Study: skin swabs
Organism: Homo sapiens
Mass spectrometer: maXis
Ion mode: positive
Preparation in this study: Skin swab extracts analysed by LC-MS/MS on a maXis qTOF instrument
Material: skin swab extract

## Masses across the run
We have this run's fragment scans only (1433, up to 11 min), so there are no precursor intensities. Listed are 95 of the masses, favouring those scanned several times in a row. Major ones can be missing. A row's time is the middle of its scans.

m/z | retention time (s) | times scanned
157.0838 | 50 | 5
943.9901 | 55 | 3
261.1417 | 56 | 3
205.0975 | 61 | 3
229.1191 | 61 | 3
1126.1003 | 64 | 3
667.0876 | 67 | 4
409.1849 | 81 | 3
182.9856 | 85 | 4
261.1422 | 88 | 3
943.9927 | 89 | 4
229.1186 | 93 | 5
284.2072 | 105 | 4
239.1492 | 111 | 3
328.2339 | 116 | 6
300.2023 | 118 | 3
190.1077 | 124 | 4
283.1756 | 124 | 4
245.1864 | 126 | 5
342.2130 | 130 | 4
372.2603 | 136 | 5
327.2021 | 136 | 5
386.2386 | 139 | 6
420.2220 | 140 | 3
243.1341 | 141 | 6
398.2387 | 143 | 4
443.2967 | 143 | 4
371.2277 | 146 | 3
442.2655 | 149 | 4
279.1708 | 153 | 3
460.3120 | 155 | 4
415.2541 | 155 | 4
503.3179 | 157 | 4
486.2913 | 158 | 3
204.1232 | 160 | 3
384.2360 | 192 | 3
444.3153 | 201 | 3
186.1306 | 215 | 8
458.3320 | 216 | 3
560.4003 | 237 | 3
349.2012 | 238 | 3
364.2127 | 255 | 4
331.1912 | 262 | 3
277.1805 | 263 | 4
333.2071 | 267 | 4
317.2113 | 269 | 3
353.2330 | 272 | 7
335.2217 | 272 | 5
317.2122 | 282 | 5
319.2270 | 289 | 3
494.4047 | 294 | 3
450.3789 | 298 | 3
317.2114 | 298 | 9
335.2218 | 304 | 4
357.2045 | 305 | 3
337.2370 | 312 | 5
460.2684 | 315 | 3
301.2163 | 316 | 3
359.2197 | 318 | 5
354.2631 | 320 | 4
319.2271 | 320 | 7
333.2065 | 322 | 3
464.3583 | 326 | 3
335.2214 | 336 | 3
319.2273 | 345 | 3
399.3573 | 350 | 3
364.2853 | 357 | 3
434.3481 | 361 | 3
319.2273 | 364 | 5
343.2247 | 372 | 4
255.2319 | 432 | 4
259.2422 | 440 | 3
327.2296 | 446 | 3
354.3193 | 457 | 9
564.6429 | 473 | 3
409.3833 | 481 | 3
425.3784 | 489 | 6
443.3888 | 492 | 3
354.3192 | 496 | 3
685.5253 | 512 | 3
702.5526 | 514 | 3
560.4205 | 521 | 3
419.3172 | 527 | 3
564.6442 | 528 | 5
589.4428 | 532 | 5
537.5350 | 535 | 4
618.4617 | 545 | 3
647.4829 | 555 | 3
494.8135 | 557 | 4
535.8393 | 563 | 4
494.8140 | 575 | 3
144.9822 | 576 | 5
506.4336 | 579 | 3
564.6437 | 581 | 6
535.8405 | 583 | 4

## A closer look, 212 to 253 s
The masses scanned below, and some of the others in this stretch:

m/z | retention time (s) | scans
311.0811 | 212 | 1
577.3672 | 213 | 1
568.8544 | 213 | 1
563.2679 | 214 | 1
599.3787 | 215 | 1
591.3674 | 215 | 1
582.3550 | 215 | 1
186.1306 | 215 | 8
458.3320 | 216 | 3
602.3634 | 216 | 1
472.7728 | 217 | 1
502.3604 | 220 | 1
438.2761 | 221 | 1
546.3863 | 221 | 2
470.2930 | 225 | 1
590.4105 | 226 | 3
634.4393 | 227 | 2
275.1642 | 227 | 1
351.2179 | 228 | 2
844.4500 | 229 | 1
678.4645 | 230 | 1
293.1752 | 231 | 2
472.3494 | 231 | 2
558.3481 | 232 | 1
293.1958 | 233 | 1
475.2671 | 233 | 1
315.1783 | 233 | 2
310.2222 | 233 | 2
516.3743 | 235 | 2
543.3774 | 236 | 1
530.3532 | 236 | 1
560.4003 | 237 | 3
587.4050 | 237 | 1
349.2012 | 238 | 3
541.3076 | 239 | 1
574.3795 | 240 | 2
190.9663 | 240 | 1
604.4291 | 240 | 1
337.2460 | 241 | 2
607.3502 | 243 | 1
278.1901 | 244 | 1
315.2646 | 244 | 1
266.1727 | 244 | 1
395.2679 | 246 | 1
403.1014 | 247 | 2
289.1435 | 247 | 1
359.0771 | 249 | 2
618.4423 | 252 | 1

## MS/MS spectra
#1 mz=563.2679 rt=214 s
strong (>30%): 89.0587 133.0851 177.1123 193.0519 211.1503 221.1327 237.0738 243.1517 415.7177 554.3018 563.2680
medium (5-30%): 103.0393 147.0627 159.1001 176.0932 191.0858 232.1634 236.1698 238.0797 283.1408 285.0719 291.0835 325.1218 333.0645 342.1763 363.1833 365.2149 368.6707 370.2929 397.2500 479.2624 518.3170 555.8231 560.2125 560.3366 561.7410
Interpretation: Ion formula probably C26H43O13+. Another ion of the same compound would help confirm this.

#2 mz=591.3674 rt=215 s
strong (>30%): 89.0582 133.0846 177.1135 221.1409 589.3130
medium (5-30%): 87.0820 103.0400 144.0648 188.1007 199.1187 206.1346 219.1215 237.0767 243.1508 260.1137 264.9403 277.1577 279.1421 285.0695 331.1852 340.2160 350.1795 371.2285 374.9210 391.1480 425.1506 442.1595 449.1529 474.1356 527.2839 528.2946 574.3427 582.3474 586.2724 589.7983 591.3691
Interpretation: Losses from the precursor: NH3 to 574.3427. By mass alone: 89.0582 C4H9O2+, 87.0820 C5H11O+. Commonly read as 89.0582 (polyethylene glycol unit), though other structures fit. Formula: undetermined. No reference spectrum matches.

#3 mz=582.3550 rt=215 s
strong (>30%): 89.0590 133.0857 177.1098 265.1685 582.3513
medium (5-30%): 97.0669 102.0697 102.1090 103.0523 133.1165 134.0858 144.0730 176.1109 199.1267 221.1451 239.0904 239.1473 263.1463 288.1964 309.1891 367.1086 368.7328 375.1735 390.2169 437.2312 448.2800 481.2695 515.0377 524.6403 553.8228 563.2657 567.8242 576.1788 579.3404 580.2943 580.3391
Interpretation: By mass alone: 89.0590 C4H9O2+. Commonly read as 89.0590 (polyethylene glycol unit), though other structures fit. Formula: undetermined. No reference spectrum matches.

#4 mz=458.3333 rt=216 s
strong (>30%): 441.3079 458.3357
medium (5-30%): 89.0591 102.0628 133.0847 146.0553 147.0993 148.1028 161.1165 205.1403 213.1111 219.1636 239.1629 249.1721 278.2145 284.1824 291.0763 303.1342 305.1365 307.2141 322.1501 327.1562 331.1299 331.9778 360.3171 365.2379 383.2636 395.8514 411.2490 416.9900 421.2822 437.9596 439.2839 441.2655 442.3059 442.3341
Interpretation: Losses from the precursor: NH3 to 441.3079. By mass alone: 89.0591 C4H9O2+. Formula: undetermined. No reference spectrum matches.

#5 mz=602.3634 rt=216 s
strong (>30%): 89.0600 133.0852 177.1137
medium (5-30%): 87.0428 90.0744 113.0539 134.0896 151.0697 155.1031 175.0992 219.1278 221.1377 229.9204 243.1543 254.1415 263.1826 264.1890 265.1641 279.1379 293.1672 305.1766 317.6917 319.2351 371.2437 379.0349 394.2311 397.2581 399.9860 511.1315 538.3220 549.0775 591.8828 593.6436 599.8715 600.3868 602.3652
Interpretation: By mass alone: 89.0600 C4H9O2+, 87.0428 C4H7O2+. Commonly read as 89.0600 (polyethylene glycol unit), though other structures fit. Formula: undetermined. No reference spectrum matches.

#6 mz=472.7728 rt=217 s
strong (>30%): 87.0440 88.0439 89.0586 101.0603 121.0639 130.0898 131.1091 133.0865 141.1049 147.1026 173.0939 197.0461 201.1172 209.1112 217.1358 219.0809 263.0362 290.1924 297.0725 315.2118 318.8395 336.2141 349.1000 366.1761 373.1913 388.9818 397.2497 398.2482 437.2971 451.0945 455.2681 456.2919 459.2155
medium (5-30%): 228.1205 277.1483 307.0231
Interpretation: By mass alone: 89.0586 C4H9O2+, 87.0440 C4H7O2+. Commonly read as 89.0586 (polyethylene glycol unit), though other structures fit. Formula: undetermined. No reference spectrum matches.

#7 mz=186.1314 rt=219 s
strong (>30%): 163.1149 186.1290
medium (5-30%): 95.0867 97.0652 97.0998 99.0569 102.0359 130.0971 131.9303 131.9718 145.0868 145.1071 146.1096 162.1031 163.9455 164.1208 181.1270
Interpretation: By mass alone: 97.0998 C7H13+, 95.0867 C7H11+. Formula: undetermined. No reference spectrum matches.

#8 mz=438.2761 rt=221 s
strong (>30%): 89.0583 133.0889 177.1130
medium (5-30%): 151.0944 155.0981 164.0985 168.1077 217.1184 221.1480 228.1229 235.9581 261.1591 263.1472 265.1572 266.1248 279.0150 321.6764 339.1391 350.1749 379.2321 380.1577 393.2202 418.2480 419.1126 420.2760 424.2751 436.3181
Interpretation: Losses from the precursor: C2H7N to 393.2202. By mass alone: 89.0583 C4H9O2+. Commonly read as 89.0583 (polyethylene glycol unit), though other structures fit. Formula: undetermined. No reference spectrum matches.

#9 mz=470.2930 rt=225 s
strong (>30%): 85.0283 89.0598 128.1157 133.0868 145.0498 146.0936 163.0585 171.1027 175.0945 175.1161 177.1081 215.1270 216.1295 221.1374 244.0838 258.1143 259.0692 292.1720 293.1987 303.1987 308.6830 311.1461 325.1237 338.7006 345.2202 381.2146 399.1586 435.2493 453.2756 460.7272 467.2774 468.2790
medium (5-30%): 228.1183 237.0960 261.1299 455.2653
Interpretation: By mass alone: 89.0598 C4H9O2+. Commonly read as 89.0598 (polyethylene glycol unit), though other structures fit. Formula: undetermined. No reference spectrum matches.

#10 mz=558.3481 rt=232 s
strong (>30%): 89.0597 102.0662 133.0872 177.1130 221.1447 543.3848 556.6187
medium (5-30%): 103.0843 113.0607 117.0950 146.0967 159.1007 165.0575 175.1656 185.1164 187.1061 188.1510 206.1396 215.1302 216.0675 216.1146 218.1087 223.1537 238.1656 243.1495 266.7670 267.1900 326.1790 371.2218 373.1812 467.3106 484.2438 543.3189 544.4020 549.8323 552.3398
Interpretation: Composition C25H52NO12+; not identified further. This scan alone may not settle the call.
Fragment ions: 326.1790: C13H28NO8+; 238.1656: C10H24NO5+; 223.1537: C10H23O5+; 216.0675: C12H10NO3+; 206.1396: C9H20NO4+; 185.1164: C10H17O3+; 177.1130: C8H17O4+; 159.1007: C8H15O3+; 133.0872: C6H13O3+; 113.0607: C6H9O2+; 89.0597: C4H9O2+

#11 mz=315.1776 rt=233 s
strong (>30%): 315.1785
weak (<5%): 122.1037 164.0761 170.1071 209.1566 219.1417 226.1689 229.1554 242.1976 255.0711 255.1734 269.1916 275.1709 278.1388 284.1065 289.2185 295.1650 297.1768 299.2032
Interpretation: Ion formula probably C14H28NaO6+. Another ion of the same compound would help confirm this.

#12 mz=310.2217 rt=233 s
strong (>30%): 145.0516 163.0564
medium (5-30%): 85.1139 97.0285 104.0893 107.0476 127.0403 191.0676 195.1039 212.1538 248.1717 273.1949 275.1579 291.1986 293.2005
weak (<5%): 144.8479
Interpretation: Ion formula probably C14H32NO6+. This scan alone may not settle the call.

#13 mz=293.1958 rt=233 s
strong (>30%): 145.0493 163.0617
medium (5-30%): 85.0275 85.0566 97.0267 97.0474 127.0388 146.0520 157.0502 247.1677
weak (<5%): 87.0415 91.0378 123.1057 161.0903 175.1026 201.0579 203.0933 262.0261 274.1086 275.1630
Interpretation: Tentatively Octyl beta-D-glucopyranoside, CCCCCCCCOC1OC(CO)C(O)C(O)C1O or a related isomer (C14H28O6, [M+H]+).
Fragment ions: 163.0617: C6H11O5+; 157.0502: C7H9O4+; 145.0493: C6H9O4+; 127.0388: C6H7O3+; 97.0267: C5H5O2+; 91.0378: C3H7O3+; 85.0275: C4H5O2+

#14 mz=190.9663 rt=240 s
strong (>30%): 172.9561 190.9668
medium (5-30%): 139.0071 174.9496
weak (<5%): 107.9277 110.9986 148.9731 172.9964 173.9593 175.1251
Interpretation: C7H5Cl2O2+; most likely C7H4Cl2O2 as [M+H]+. No structure assigned. Likely class: Benzene and substituted derivatives.
Structure candidates for C7H4Cl2O2 [M+H]+, most likely first: 2,4-Dichlorobenzoic acid, O=C(O)c1ccc(Cl)cc1Cl 0.31; 2,6-dichlorobenzoic acid, O=C(O)c1c(Cl)cccc1Cl 0.12; 2,5-dichlorobenzoic acid, O=C(O)c1cc(Cl)ccc1Cl 0.05; something else 0.52
Fragment ions: 190.9668: precursor; 172.9561: C7H3Cl2O+; 110.9986: C6H4Cl+

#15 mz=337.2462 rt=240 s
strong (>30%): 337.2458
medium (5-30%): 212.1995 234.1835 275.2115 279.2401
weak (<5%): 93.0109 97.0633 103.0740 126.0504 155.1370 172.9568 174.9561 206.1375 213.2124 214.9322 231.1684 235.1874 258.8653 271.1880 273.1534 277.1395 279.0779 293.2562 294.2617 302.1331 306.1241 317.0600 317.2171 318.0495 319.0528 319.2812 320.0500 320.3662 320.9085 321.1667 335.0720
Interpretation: Composition C17H34N2NaO3+; not identified further. Another ion of the same compound would help confirm this.
Fragment ions: 337.2458: precursor; 293.2562: C16H34N2NaO+; 231.1684: C11H23N2O3+; 212.1995: C13H26NO+; 103.0740: C5H11O2+

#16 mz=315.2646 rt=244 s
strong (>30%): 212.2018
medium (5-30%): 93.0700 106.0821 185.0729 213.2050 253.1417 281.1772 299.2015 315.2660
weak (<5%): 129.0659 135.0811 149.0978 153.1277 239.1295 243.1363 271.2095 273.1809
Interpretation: Composition C17H35N2O3+; not identified further. Likely class: Carboxylic acids and derivatives.
Structure candidates for C17H34N2O3 [M+H]+, most likely first: 2-[3-(decanoylamino)propyl-dimethylazaniumyl]acetate, CCCCCCCCCC(=O)NCCC[N+](C)(C)CC(=O)[O-] 0.18; something else 0.82
Fragment ions: 315.2660: precursor; 212.2018: C13H26NO+; 153.1277: C10H17O+; 135.0811: C9H11O+; 93.0700: C7H9+

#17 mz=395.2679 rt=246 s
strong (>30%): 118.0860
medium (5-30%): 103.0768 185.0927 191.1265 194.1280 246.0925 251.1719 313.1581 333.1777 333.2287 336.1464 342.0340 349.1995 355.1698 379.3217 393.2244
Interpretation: By mass alone: 118.0860 C5H12NO2+, 103.0768 C5H11O2+. Formula: undetermined. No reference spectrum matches.

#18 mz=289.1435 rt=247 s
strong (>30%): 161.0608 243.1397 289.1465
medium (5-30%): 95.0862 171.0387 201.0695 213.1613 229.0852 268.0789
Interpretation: Ion formula probably C17H21O4+.
Fragment ions: 243.1397: C16H19O2+; 229.0852: C14H13O3+; 201.0695: C16H9+; 161.0608: C10H9O2+; 95.0862: C7H11+

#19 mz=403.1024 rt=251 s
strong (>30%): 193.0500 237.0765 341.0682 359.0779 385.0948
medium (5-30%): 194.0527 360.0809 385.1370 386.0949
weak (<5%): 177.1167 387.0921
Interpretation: Composition C20H19O9+; not identified further. Likely class: Benzene and substituted derivatives.
Fragment ions: 385.0948: C20H17O8+; 359.0779: C18H15O8+; 341.0682: C18H13O7+; 237.0765: C12H13O5+; 193.0500: C10H9O4+

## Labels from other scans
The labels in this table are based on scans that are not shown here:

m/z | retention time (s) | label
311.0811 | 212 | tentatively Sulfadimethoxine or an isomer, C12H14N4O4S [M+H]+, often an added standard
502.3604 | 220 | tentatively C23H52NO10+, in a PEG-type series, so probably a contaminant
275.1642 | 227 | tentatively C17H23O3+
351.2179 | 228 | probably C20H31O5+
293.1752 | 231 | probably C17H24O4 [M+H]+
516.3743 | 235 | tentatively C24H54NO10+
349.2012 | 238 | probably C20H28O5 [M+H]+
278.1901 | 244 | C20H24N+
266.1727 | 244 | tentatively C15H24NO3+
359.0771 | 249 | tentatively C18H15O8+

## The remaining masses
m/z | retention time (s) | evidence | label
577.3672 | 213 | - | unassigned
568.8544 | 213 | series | probably a PEG-type polymer or detergent, in a series with steps of C2H4O
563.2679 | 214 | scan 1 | tentatively C26H43O13+
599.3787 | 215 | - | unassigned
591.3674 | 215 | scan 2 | unassigned
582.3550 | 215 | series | probably a PEG-type polymer or detergent, in a series with steps of C2H4O
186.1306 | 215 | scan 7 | unassigned
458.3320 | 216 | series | probably a PEG-type polymer or detergent, in a series with steps of C2H4O
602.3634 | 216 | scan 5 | unassigned
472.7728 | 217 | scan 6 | unassigned
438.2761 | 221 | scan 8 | unassigned
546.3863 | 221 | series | probably a PEG-type polymer or detergent, in a series with steps of C2H4O
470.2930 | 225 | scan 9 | unassigned
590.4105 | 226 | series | probably a PEG-type polymer or detergent, in a series with steps of C2H4O
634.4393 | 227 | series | probably a PEG-type polymer or detergent, in a series with steps of C2H4O
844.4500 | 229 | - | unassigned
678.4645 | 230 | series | probably a PEG-type polymer or detergent, in a series with steps of C2H4O
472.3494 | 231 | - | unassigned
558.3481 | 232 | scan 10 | probably C25H52NO12+
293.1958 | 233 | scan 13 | tentatively Octyl beta-D-glucopyranoside or an isomer, C14H28O6 [M+H]+, usually a lab contaminant
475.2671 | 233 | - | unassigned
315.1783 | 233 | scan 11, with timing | probably [M+Na]+ of the molecule that gives 293.1958 (tentatively Octyl beta-D-glucopyranoside or an isomer), usually a lab contaminant
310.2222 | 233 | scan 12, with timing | probably [M+NH4]+ of the molecule that gives 293.1958 (tentatively Octyl beta-D-glucopyranoside or an isomer), usually a lab contaminant
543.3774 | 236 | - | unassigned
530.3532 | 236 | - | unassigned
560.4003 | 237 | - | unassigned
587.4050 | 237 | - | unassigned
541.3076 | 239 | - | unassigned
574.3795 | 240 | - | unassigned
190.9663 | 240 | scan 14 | probably C7H4Cl2O2 [M+H]+
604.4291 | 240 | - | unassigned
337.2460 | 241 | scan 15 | probably C17H34N2NaO3+
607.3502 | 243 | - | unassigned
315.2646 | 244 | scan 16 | C17H35N2O3+
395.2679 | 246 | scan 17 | unassigned
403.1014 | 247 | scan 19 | C20H19O9+
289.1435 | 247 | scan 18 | tentatively C17H21O4+
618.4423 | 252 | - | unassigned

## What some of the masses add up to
- At 233 s, 3 masses probably come from one molecule, tentatively Octyl beta-D-glucopyranoside or an isomer (C14H28O6), usually a lab contaminant: 293.1958 [M+H]+, 315.1783 [M+Na]+ and 310.2222 [M+NH4]+.